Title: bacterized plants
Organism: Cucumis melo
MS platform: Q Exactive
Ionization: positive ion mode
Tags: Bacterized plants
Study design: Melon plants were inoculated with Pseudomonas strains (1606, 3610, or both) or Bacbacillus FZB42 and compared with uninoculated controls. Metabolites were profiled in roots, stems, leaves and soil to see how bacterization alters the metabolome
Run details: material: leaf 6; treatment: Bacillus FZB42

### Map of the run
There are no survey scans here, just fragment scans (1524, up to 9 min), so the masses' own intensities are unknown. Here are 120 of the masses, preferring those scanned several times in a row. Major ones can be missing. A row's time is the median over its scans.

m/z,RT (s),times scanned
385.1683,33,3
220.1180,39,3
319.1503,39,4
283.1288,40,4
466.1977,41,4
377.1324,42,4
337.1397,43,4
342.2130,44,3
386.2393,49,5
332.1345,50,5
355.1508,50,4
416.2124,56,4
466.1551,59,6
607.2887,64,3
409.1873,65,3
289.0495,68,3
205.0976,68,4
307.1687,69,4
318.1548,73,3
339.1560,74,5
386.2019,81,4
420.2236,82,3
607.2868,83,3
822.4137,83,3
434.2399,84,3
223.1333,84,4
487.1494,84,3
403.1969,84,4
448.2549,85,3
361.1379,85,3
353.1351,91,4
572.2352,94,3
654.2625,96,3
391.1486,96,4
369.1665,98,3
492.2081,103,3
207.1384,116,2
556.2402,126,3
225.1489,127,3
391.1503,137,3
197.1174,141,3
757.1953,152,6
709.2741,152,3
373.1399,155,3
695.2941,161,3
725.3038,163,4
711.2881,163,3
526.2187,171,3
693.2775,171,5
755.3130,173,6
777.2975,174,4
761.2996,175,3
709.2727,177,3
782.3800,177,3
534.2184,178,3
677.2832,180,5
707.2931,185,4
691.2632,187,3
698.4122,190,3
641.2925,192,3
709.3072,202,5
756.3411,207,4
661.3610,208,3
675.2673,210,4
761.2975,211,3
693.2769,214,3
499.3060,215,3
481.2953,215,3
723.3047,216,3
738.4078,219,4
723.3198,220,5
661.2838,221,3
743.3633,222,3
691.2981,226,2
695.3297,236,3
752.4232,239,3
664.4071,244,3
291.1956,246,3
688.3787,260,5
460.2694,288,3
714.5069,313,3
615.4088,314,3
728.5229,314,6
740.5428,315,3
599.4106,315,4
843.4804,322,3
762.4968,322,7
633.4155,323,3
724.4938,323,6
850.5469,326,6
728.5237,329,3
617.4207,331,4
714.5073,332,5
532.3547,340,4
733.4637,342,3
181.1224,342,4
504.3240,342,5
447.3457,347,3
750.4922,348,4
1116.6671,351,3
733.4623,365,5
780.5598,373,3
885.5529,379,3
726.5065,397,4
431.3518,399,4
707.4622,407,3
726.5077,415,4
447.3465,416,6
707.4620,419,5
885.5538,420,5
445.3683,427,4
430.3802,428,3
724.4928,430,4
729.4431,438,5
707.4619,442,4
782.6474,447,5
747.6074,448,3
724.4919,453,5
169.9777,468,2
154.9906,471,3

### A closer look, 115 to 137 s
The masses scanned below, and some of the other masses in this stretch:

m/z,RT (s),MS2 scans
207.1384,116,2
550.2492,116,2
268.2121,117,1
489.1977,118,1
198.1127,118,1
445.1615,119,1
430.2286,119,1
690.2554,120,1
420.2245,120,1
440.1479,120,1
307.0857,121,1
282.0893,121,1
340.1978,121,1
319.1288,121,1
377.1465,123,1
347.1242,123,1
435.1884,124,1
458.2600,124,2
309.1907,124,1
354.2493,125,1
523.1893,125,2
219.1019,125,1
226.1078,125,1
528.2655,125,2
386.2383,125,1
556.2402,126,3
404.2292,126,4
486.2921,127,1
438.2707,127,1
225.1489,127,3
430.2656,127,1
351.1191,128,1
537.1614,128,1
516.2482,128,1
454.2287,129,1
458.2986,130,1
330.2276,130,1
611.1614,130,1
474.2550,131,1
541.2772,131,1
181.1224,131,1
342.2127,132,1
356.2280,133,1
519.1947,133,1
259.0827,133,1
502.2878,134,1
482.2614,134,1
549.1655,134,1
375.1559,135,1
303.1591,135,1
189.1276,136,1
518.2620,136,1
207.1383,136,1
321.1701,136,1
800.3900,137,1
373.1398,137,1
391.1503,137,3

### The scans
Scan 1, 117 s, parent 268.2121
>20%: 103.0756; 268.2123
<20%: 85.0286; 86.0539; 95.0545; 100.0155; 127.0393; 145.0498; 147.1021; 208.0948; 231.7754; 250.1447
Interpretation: Likely formula C12H26O5 ([M+NH4]+, ion C12H30NO5+). This scan alone may not settle the call. (p = 0.77).
Assigned peaks:
- m/z 85.0286 C4H5O2+
- m/z 103.0756 C5H11O2+
- m/z 147.1021 C7H15O3+
- m/z 268.2123 C12H30NO5+ precursor

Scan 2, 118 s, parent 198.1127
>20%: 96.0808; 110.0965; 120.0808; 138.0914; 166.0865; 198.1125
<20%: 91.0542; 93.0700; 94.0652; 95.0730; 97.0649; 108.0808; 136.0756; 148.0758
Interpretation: Likely formula C10H15NO3 ([M+H]+, ion C10H16NO3+). (p = 0.86).
Assigned peaks:
- m/z 93.0700 C7H9+
- m/z 94.0652 C6H8N+
- m/z 96.0808 C6H10N+
- m/z 108.0808 C7H10N+
- m/z 110.0965 C7H12N+
- m/z 120.0808 C8H10N+
- m/z 138.0914 C8H12NO+
- m/z 148.0758 C9H10NO+
- m/z 166.0865 C9H12NO2+
- m/z 198.1125 C10H16NO3+ precursor

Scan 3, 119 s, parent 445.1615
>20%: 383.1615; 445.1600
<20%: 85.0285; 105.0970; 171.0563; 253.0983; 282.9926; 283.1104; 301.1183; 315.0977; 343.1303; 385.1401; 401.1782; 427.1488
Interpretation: Reads as metal adduct ion. (p = 0.72)

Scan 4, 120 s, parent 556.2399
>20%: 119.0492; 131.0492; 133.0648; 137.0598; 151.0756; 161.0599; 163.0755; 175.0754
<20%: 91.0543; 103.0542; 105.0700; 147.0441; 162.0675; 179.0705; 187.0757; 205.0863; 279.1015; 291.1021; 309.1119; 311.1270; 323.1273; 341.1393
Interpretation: Tentatively COc1cc(C(OC2OC(CO)C(O)C(O)C2O)C(CO)Oc2ccc(C=CCO)cc2OC)ccc1O or a related isomer (C26H34O12, [M+NH4]+). (p = 0.53).
Assigned peaks:
- m/z 91.0543 C7H7+
- m/z 103.0542 C8H7+
- m/z 105.0700 C8H9+
- m/z 119.0492 C8H7O+
- m/z 131.0492 C9H7O+
- m/z 133.0648 C9H9O+
- m/z 137.0598 C8H9O2+
- m/z 147.0441 C9H7O2+
- m/z 151.0756 C9H11O2+
- m/z 161.0599 C10H9O2+
- m/z 163.0755 C10H11O2+
- m/z 175.0754 C11H11O2+
- m/z 179.0705 C10H11O3+
- m/z 187.0757 C12H11O2+
- m/z 205.0863 C12H13O3+
- m/z 279.1015 C18H15O3+
- m/z 291.1021 C19H15O3+

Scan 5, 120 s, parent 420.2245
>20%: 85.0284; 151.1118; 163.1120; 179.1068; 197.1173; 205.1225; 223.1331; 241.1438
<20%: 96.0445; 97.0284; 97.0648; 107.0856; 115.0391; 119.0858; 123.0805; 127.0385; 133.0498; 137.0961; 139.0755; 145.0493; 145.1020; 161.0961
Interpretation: Fragments with one fitting formula: 163.1120 C11H15O+, 151.1118 C10H15O+, 145.1020 C11H13+, 137.0961 C9H13O+, 133.0498 C5H9O4+, 123.0805 C8H11O+, 119.0858 C9H11+, 115.0391 C5H7O3+, 107.0856 C8H11+, 97.0648 C6H9O+, 97.0284 C5H5O2+, 96.0445 C5H6NO+, 85.0284 C4H5O2+. Formula candidates: C19H34NO9+, score 0.44.

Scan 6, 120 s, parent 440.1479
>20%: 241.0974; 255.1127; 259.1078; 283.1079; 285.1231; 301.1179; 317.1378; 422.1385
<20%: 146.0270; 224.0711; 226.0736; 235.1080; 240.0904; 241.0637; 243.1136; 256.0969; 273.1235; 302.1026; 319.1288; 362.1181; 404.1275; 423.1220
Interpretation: Likely formula C19H25N3O7S ([M+H]+, ion C19H26N3O7S+). (p = 0.96).
Assigned peaks:
- m/z 146.0270 C5H8NO2S+
- m/z 241.0974 C14H13N2O2+
- m/z 243.1136 C14H15N2O2+
- m/z 255.1127 C15H15N2O2+
- m/z 259.1078 C14H15N2O3+
- m/z 283.1079 C16H15N2O3+
- m/z 285.1231 C16H17N2O3+
- m/z 301.1179 C16H17N2O4+
- m/z 317.1378 C18H21O5+
- m/z 362.1181 C17H20N3O4S+
- m/z 404.1275 C19H22N3O5S+
- m/z 422.1385 C19H24N3O6S+
- m/z 423.1220 C19H23N2O7S+

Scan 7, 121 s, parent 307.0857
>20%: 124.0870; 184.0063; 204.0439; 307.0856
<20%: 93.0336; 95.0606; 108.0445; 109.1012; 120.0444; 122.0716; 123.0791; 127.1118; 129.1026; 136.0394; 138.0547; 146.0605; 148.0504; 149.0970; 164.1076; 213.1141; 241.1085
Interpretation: [M+H]+ of C13H14N4O3S, probably Cc1cc(C)nc(NS(=O)(=O)c2ccc(NC=O)cc2)n1. (p = 0.73). Likely class: Benzene and substituted derivatives.
Assigned peaks:
- m/z 93.0336 C6H5O+
- m/z 95.0606 C5H7N2+
- m/z 108.0445 C6H6NO+
- m/z 120.0444 C7H6NO+ (*c1ccc(NC=O)cc1)
- m/z 122.0716 C6H8N3+ (*Nc1nc(C)cc(C)n1)
- m/z 123.0791 C6H9N3+•
- m/z 124.0870 C6H10N3+ (*Nc1nc(C)cc(C)n1)
- m/z 136.0394 C7H6NO2+
- m/z 138.0547 C7H8NO2+
- m/z 148.0504 C7H6N3O+
- m/z 164.1076 C10H14NO+
- m/z 184.0063 C7H6NO3S+ (*S(=O)(=O)c1ccc(NC=O)cc1)
- m/z 204.0439 C6H10N3O3S+
- m/z 213.1141 C12H13N4+
- m/z 241.1085 C13H13N4O+
- m/z 307.0856 C13H15N4O3S+ precursor
Candidates for C13H14N4O3S [M+H]+, with the chance of each:
- 73% Cc1cc(C)nc(NS(=O)(=O)c2ccc(NC=O)cc2)n1
- 27% none of these

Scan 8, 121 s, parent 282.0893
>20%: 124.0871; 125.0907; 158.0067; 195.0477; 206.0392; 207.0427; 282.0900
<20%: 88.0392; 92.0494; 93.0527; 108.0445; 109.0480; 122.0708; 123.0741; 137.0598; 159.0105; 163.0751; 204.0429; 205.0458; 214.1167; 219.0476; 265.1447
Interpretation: Fragments with one fitting formula: 124.0871 C6H10N3+, 122.0708 C6H8N3+, 108.0445 C6H6NO+, 88.0392 C3H6NO2+.

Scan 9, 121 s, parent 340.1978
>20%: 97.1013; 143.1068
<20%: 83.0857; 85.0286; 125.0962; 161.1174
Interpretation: Likely formula C14H26O8 ([M+NH4]+, ion C14H30NO8+). (p = 0.98). Likely class: Fatty Acyls.
Assigned peaks:
- m/z 83.0857 C6H11+
- m/z 97.1013 C7H13+
- m/z 125.0962 C8H13O+
- m/z 143.1068 C8H15O2+
- m/z 161.1174 C8H17O3+

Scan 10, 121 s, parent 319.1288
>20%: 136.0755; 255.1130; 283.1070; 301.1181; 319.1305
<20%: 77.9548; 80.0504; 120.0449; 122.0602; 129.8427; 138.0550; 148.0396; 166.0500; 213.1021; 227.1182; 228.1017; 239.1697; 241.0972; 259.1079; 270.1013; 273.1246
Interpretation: The ion is C16H19N2O5+. (p = 1.00).
Assigned peaks:
- m/z 120.0449 C7H6NO+
- m/z 122.0602 C7H8NO+
- m/z 136.0755 C8H10NO+
- m/z 148.0396 C8H6NO2+
- m/z 166.0500 C8H8NO3+
- m/z 227.1182 C14H15N2O+
- m/z 241.0972 C14H13N2O2+
- m/z 255.1130 C15H15N2O2+
- m/z 273.1246 C15H17N2O3+
- m/z 283.1070 C16H15N2O3+
- m/z 301.1181 C16H17N2O4+
- m/z 319.1305 C16H19N2O5+ precursor

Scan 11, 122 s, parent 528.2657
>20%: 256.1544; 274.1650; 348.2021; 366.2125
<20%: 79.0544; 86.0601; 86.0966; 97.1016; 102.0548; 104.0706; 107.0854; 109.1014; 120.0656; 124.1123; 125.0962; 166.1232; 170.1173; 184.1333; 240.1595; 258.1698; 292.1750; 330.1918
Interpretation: Likely formula C22H41NO13 ([M+H]+, ion C22H42NO13+). (p = 0.84).
Assigned peaks:
- m/z 79.0544 C6H7+
- m/z 97.1016 C7H13+
- m/z 107.0854 C8H11+
- m/z 109.1014 C8H13+
- m/z 120.0656 C4H10NO3+
- m/z 124.1123 C8H14N+
- m/z 166.1232 C10H16NO+
- m/z 184.1333 C10H18NO2+
- m/z 240.1595 C13H22NO3+
- m/z 256.1544 C13H22NO4+
- m/z 258.1698 C13H24NO4+
- m/z 274.1650 C13H24NO5+
- m/z 292.1750 C13H26NO6+
- m/z 330.1918 C16H28NO6+
- m/z 348.2021 C16H30NO7+
- m/z 366.2125 C16H32NO8+

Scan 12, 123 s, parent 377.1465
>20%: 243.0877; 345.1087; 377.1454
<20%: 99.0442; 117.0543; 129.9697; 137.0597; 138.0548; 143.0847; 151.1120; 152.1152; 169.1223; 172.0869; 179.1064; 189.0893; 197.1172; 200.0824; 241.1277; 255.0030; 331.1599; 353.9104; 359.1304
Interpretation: Tentatively Riboflavin, Cc1cc2nc3c(=O)[nH]c(=O)nc-3n(CC(O)C(O)C(O)CO)c2cc1C or a related isomer (C17H20N4O6, [M+H]+). (p = 0.67).
Assigned peaks:
- m/z 137.0597 C8H9O2+
- m/z 151.1120 C10H15O+
- m/z 172.0869 C10H10N3+
- m/z 179.1064 C11H15O2+
- m/z 200.0824 C11H10N3O+
- m/z 243.0877 C12H11N4O2+
- m/z 377.1454 C17H21N4O6+ precursor
Candidates for C17H20N4O6 [M+H]+, with the chance of each:
- 31% Riboflavin, Cc1cc2nc3c(=O)[nH]c(=O)nc-3n(CC(O)C(O)C(O)CO)c2cc1C
- 4% Cc1ccc2c(nc3c(=O)[nH]c(=O)nc-3n2CC(O)C(O)C(O)CO)c1C
- 65% none of these

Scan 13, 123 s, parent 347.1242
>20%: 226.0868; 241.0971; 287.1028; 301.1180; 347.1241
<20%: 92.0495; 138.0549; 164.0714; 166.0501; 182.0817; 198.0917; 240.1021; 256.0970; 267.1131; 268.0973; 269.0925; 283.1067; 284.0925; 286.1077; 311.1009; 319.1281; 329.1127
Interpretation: Likely formula C17H18N2O6 ([M+H]+, ion C17H19N2O6+). (p = 0.81).
Assigned peaks:
- m/z 92.0495 C6H6N+
- m/z 138.0549 C7H8NO2+
- m/z 164.0714 C9H10NO2+
- m/z 166.0501 C8H8NO3+
- m/z 182.0817 C9H12NO3+
- m/z 198.0917 C13H12NO+
- m/z 226.0868 C14H12NO2+
- m/z 240.1021 C15H14NO2+
- m/z 241.0971 C14H13N2O2+
- m/z 256.0970 C15H14NO3+
- m/z 267.1131 C16H15N2O2+
- m/z 268.0973 C16H14NO3+
- m/z 269.0925 C15H13N2O3+
- m/z 283.1067 C16H15N2O3+
- m/z 284.0925 C16H14NO4+
- m/z 286.1077 C16H16NO4+
- m/z 287.1028 C15H15N2O4+
- m/z 301.1180 C16H17N2O4+
- m/z 319.1281 C16H19N2O5+
- m/z 329.1127 C17H17N2O5+
- m/z 347.1241 C17H19N2O6+ precursor

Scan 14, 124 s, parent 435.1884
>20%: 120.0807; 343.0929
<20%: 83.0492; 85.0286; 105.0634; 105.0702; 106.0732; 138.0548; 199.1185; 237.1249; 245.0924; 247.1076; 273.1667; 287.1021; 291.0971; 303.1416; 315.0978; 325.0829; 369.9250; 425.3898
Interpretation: Fragments with one fitting formula: 120.0807 C8H10N+, 105.0702 C8H9+, 85.0286 C4H5O2+. Formula candidates: C20H27N4O7+, score 0.30.

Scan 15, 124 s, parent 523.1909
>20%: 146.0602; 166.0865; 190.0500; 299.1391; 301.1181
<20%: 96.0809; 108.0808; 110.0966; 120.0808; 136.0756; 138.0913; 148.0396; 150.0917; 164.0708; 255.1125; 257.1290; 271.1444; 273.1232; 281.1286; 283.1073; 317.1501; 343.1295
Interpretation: Fragments with one fitting formula: 150.0917 C9H12NO+, 138.0913 C8H12NO+, 136.0756 C8H10NO+, 110.0966 C7H12N+, 108.0808 C7H10N+.

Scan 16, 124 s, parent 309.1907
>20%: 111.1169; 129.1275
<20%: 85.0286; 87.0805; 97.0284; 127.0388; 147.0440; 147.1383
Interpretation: Likely formula C14H28O7 ([M+H]+, ion C14H29O7+). (p = 0.97). Likely class: Fatty Acyls.
Assigned peaks:
- m/z 85.0286 C4H5O2+
- m/z 111.1169 C8H15+
- m/z 129.1275 C8H17O+
- m/z 147.1383 C8H19O2+

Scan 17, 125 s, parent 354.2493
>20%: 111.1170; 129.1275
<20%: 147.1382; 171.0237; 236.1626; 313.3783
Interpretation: Formula candidates: C16H36NO7+, score 0.84. If right, neutral C16H32O7, [M+NH4]+. If C16H36NO7+: fragments: 147.1382 C8H19O2+, 129.1275 C8H17O+, 111.1170 C8H15+.

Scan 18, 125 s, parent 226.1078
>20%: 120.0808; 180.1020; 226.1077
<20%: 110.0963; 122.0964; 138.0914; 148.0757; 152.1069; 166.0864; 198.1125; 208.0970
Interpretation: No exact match. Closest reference: 3-[5-acetyl-4-(carboxymethyl)-1H-pyrrol-3-yl]propanoic acid, CC(=O)c1[nH]cc(CCC(=O)O)c1CC(=O)O ([M+H]+ 240.0866), shifted by -13.9793 (+H2 -O). 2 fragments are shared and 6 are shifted. That gives C11H15NO4 ([M+H]+). The formula is firmer than the structure.
Assigned peaks:
- m/z 110.0963 C7H12N+
- m/z 120.0808 C8H10N+
- m/z 138.0914 C8H12NO+
- m/z 148.0757 C9H10NO+
- m/z 166.0864 C9H12NO2+
- m/z 180.1020 C10H14NO2+
- m/z 208.0970 C11H14NO3+
- m/z 226.1077 C11H16NO4+ precursor

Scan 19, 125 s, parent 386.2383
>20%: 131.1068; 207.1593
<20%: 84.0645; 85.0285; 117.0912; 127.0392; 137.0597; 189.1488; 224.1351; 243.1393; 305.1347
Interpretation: Likely formula C16H32O9 ([M+NH4]+, ion C16H36NO9+). (p = 0.99).
Assigned peaks:
- m/z 85.0285 C4H5O2+
- m/z 117.0912 C6H13O2+
- m/z 131.1068 C7H15O2+
- m/z 207.1593 C10H23O4+

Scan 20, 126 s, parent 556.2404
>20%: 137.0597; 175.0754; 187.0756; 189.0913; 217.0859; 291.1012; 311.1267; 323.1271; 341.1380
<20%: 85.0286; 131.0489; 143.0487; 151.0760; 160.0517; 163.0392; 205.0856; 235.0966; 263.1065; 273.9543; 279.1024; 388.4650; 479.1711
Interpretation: [M+NH4]+ of C26H34O12: COc1cc(C(O)C2COC(c3ccc(OC4OC(CO)C(O)C(O)C4O)c(OC)c3)C2CO)ccc1O, or an isomer much like it. (p = 0.93). Likely class: Lignan glycosides.
Assigned peaks:
- m/z 85.0286 C4H5O2+
- m/z 131.0489 C9H7O+
- m/z 137.0597 C8H9O2+
- m/z 143.0487 C10H7O+
- m/z 151.0760 C9H11O2+
- m/z 163.0392 C9H7O3+
- m/z 175.0754 C11H11O2+
- m/z 187.0756 C12H11O2+
- m/z 189.0913 C12H13O2+
- m/z 205.0856 C12H13O3+
- m/z 217.0859 C13H13O3+
- m/z 235.0966 C13H15O4+
- m/z 263.1065 C18H15O2+
- m/z 279.1024 C18H15O3+
- m/z 291.1012 C19H15O3+
Candidates for C26H34O12 [M+NH4]+, with the chance of each:
- 8% olivil 4-O-glucopyranoside, COc1cc(CC2(O)COC(c3ccc(OC4OC(CO)C(O)C(O)C4O)c(OC)c3)C2CO)ccc1O
- 8% COc1cc(C(O)C2COC(c3ccc(OC4OC(CO)C(O)C(O)C4O)c(OC)c3)C2CO)ccc1O
- 6% Olivil 4'-O-glucoside, COc1cc(C2OCC(O)(Cc3ccc(OC4OC(CO)C(O)C(O)C4O)c(OC)c3)C2CO)ccc1O
- 5% COc1cc2c(cc1O)CC(O)(CO)C(CO)C2c1ccc(OC2OC(CO)C(O)C(O)C2O)c(OC)c1
- 4% Tanegoside (Not validated), COc1cc(C2OCC(C(OC3OC(CO)C(O)C(O)C3O)c3ccc(O)c(OC)c3)C2CO)ccc1O
- 69% none of these

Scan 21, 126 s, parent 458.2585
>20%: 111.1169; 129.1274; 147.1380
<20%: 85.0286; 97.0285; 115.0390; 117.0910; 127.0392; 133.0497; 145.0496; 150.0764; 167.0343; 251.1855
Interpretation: Likely formula C19H36O11 ([M+NH4]+, ion C19H40NO11+). This scan alone may not settle the call. (p = 0.71).
Assigned peaks:
- m/z 85.0286 C4H5O2+
- m/z 97.0285 C5H5O2+
- m/z 111.1169 C8H15+
- m/z 115.0390 C5H7O3+
- m/z 117.0910 C6H13O2+
- m/z 127.0392 C6H7O3+
- m/z 129.1274 C8H17O+
- m/z 133.0497 C5H9O4+
- m/z 145.0496 C6H9O4+
- m/z 147.1380 C8H19O2+
- m/z 251.1855 C12H27O5+
Candidates for C19H36O11 [M+NH4]+, with the chance of each:
- 23% CCCCCCCOC1OC(CO)C(OC2OC(CO)C(O)C(O)C2O)C(O)C1O
- 4% CCCCCCCOC1OC(COC2OC(CO)C(O)C(O)C2O)C(O)C(O)C1O (in silico)
- 73% none of these

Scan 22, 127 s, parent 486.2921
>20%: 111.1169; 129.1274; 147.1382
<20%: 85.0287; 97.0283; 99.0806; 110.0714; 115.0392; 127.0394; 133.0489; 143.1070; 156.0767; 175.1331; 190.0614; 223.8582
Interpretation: Likely formula C21H40O11 ([M+NH4]+, ion C21H44NO11+). (p = 0.86).
Assigned peaks:
- m/z 85.0287 C4H5O2+
- m/z 97.0283 C5H5O2+
- m/z 111.1169 C8H15+
- m/z 127.0394 C6H7O3+
- m/z 129.1274 C8H17O+
- m/z 147.1382 C8H19O2+
- m/z 175.1331 C9H19O3+

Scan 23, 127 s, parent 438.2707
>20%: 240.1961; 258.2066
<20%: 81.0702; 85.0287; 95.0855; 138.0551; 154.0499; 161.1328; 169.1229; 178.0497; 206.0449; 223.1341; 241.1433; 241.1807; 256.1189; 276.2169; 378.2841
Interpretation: Likely formula C20H39NO9 ([M+H]+, ion C20H40NO9+). (p = 0.91). Likely class: Fatty Acyls.
Assigned peaks:
- m/z 161.1328 C12H17+
- m/z 206.0449 C10H8NO4+
- m/z 240.1961 C14H26NO2+
- m/z 258.2066 C14H28NO3+
- m/z 276.2169 C14H30NO4+

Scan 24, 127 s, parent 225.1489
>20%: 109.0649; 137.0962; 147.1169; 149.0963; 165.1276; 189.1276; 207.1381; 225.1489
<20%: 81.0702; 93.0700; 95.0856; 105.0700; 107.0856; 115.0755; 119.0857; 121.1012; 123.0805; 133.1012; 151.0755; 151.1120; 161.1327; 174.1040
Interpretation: The ion is C13H21O3+. (p = 0.99).
Assigned peaks:
- m/z 81.0702 C6H9+
- m/z 93.0700 C7H9+
- m/z 95.0856 C7H11+
- m/z 105.0700 C8H9+
- m/z 107.0856 C8H11+
- m/z 109.0649 C7H9O+
- m/z 115.0755 C6H11O2+
- m/z 119.0857 C9H11+
- m/z 121.1012 C9H13+
- m/z 123.0805 C8H11O+
- m/z 133.1012 C10H13+
- m/z 137.0962 C9H13O+
- m/z 147.1169 C11H15+
- m/z 149.0963 C10H13O+
- m/z 151.0755 C9H11O2+
- m/z 151.1120 C10H15O+
- m/z 161.1327 C12H17+
- m/z 165.1276 C11H17O+
- m/z 174.1040 C12H14O+•
- m/z 189.1276 C13H17O+
- m/z 207.1381 C13H19O2+
- m/z 225.1489 C13H21O3+ precursor

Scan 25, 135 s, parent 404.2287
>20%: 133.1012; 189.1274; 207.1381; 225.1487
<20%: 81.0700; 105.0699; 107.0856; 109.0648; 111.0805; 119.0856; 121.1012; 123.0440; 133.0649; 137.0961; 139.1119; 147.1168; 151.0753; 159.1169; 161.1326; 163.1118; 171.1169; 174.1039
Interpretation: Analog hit: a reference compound | CC(=O)CCC1=C(C)C(OC2OC(CO)C(O)C(O)C2O)C(O)CC1(C)C | [M+NH4]+ | delta -2.0157 | -H2. (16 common, 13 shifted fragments) That gives C19H30O8 ([M+NH4]+). The link is tentative.
Assigned peaks:
- m/z 81.0700 C6H9+
- m/z 105.0699 C8H9+
- m/z 107.0856 C8H11+
- m/z 109.0648 C7H9O+
- m/z 119.0856 C9H11+
- m/z 121.1012 C9H13+
- m/z 133.0649 C9H9O+
- m/z 133.1012 C10H13+
- m/z 147.1168 C11H15+
- m/z 161.1326 C12H17+
- m/z 171.1169 C13H15+
- m/z 189.1274 C13H17O+
- m/z 207.1381 C13H19O2+
- m/z 225.1487 C13H21O3+

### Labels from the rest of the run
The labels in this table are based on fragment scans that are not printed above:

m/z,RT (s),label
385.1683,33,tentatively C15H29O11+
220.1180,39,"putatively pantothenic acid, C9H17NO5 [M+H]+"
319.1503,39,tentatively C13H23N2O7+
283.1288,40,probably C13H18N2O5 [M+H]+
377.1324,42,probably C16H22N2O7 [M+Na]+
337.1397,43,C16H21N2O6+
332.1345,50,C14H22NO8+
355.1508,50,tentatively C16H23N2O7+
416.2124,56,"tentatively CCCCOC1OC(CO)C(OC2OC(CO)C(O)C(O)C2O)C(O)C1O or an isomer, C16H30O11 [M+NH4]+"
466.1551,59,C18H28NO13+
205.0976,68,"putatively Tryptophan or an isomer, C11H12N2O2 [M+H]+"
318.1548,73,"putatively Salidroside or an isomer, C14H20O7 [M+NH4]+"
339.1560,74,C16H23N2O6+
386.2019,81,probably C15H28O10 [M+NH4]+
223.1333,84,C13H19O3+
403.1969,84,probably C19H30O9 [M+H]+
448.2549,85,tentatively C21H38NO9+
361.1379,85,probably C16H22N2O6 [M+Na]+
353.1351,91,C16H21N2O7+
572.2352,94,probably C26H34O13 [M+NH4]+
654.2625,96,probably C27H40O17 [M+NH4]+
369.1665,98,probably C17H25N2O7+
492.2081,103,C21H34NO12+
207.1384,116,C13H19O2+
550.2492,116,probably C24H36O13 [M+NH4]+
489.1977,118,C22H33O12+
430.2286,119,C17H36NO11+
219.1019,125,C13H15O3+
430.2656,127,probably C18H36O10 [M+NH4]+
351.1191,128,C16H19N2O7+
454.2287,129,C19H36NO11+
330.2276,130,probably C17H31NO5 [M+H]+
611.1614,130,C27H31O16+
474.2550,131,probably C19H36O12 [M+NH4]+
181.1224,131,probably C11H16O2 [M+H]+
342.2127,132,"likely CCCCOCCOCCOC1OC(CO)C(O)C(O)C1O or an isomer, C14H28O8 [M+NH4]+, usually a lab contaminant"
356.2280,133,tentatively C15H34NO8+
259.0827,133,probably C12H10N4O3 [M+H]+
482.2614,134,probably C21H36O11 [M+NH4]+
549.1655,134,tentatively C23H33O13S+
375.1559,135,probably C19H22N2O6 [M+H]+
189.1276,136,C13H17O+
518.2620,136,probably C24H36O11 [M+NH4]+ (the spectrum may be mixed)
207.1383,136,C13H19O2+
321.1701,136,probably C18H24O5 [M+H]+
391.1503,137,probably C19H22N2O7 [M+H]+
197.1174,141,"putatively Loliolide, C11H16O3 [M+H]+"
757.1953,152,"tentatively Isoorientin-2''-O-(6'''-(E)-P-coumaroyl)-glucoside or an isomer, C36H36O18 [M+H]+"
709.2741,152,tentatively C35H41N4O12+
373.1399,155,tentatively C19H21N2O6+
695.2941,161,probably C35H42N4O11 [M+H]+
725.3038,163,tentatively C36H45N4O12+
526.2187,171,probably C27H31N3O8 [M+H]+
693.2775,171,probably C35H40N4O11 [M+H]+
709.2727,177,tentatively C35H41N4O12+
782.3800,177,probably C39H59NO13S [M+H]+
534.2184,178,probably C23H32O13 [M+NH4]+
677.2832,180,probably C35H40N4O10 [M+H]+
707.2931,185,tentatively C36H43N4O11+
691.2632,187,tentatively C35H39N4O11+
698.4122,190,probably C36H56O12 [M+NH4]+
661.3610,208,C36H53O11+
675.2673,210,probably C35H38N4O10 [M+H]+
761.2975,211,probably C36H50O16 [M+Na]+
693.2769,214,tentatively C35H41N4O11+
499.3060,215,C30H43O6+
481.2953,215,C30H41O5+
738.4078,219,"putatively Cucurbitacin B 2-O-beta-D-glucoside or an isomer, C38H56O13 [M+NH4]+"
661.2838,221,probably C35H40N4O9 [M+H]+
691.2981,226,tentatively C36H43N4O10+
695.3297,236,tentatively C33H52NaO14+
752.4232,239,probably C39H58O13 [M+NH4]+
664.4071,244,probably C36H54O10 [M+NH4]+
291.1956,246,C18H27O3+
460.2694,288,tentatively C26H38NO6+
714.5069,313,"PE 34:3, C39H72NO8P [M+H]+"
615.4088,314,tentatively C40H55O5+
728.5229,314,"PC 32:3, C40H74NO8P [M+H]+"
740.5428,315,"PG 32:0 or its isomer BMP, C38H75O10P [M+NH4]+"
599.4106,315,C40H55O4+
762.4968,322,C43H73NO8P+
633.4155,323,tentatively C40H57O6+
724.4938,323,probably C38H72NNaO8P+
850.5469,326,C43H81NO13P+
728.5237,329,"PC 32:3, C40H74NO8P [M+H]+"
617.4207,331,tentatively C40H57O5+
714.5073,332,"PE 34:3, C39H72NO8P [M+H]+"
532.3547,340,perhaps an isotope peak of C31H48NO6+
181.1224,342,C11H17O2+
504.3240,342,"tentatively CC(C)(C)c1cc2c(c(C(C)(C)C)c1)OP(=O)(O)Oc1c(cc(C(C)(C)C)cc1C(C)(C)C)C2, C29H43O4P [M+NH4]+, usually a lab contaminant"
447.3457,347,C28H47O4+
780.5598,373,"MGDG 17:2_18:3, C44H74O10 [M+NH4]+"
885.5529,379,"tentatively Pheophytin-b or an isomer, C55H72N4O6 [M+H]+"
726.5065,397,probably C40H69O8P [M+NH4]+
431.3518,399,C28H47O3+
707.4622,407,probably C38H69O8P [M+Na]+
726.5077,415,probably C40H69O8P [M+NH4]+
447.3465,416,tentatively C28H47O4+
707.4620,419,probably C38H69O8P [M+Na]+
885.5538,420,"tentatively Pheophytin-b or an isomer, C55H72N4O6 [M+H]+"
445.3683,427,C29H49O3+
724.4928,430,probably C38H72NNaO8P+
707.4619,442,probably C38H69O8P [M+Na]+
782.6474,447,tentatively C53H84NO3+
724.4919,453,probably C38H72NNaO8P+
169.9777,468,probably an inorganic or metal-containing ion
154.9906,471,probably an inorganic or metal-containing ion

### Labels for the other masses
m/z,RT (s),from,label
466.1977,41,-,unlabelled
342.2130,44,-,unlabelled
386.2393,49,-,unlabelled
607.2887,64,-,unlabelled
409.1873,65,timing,probably [2M+H]+ of the molecule that gives 205.0976 (putatively Tryptophan or an isomer)
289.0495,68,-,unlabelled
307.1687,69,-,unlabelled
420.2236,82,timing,probably [M+NH4]+ of the molecule that gives 403.1969 (C19H30O9)
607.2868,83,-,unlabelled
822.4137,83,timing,probably [2M+NH4]+ of the molecule that gives 403.1969 (C19H30O9)
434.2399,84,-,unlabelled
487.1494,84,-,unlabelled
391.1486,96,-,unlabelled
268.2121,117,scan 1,probably C12H26O5 [M+NH4]+
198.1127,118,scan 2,probably C10H15NO3 [M+H]+
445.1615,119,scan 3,probably a metal adduct ion
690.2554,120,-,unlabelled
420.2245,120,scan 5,unlabelled
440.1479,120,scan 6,probably C19H25N3O7S [M+H]+
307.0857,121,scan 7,"likely Cc1cc(C)nc(NS(=O)(=O)c2ccc(NC=O)cc2)n1, C13H14N4O3S [M+H]+"
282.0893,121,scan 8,unlabelled
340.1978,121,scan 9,probably C14H26O8 [M+NH4]+
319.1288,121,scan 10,C16H19N2O5+
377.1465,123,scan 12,"tentatively Riboflavin or an isomer, C17H20N4O6 [M+H]+"
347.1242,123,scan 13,probably C17H18N2O6 [M+H]+
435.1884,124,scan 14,unlabelled
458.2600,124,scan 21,probably C19H36O11 [M+NH4]+
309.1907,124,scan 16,probably C14H28O7 [M+H]+
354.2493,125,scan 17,unlabelled
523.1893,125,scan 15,unlabelled
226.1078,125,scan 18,probably C11H15NO4 [M+H]+
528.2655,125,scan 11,probably C22H41NO13 [M+H]+
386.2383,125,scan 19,probably C16H32O9 [M+NH4]+
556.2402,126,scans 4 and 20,"COc1cc(C(O)C2COC(c3ccc(OC4OC(CO)C(O)C(O)C4O)c(OC)c3)C2CO)ccc1O or an isomer, C26H34O12 [M+NH4]+"
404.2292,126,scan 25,probably C19H30O8 [M+NH4]+
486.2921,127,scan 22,probably C21H40O11 [M+NH4]+
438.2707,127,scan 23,probably C20H39NO9 [M+H]+
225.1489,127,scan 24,C13H21O3+
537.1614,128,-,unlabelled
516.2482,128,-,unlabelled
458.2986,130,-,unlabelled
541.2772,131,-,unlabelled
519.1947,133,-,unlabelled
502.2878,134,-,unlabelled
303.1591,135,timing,probably [M+H-H2O]+ of the molecule that gives 321.1701 (C18H24O5)
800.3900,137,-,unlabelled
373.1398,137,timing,probably [M+H-H2O]+ of the molecule that gives 391.1503 (C19H22N2O7)
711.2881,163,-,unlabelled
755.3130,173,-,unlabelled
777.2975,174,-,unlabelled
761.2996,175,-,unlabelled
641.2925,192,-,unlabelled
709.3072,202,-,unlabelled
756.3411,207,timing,probably [M+NH4]+ of the molecule that gives 761.2975 (C36H50O16)
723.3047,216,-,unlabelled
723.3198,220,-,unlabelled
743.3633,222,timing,probably [M+Na]+ of the molecule that gives 738.4078 (putatively Cucurbitacin B 2-O-beta-D-glucoside or an isomer)
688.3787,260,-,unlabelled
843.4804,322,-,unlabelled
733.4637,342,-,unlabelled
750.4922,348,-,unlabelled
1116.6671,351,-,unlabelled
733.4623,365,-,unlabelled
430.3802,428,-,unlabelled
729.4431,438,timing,probably [M+2Na-H]+ of the molecule that gives 707.4619 (C38H69O8P)
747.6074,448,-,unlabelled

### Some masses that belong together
- At 68 s, 2 masses probably come from one molecule, putatively Tryptophan or an isomer (C11H12N2O2): 205.0976 [M+H]+ and 409.1873 [2M+H]+.
- At 84 s, 3 masses probably come from one molecule, C19H30O9: 403.1969 [M+H]+, 420.2236 [M+NH4]+ and 822.4137 [2M+NH4]+.
- At 136 s, 2 masses probably come from one molecule, C18H24O5: 321.1701 [M+H]+ and 303.1591 [M+H-H2O]+.
- At 137 s, 2 masses probably come from one molecule, C19H22N2O7: 391.1503 [M+H]+ and 373.1398 [M+H-H2O]+.
- At 211 s, 2 masses probably come from one molecule, C36H50O16: 761.2975 [M+Na]+ and 756.3411 [M+NH4]+.
- At 219 s, 2 masses probably come from one molecule, putatively Cucurbitacin B 2-O-beta-D-glucoside or an isomer (C38H56O13): 738.4078 [M+NH4]+ and 743.3633 [M+Na]+.
- At 442 s, 2 masses probably come from one molecule, C38H69O8P: 707.4619 [M+Na]+ and 729.4431 [M+2Na-H]+.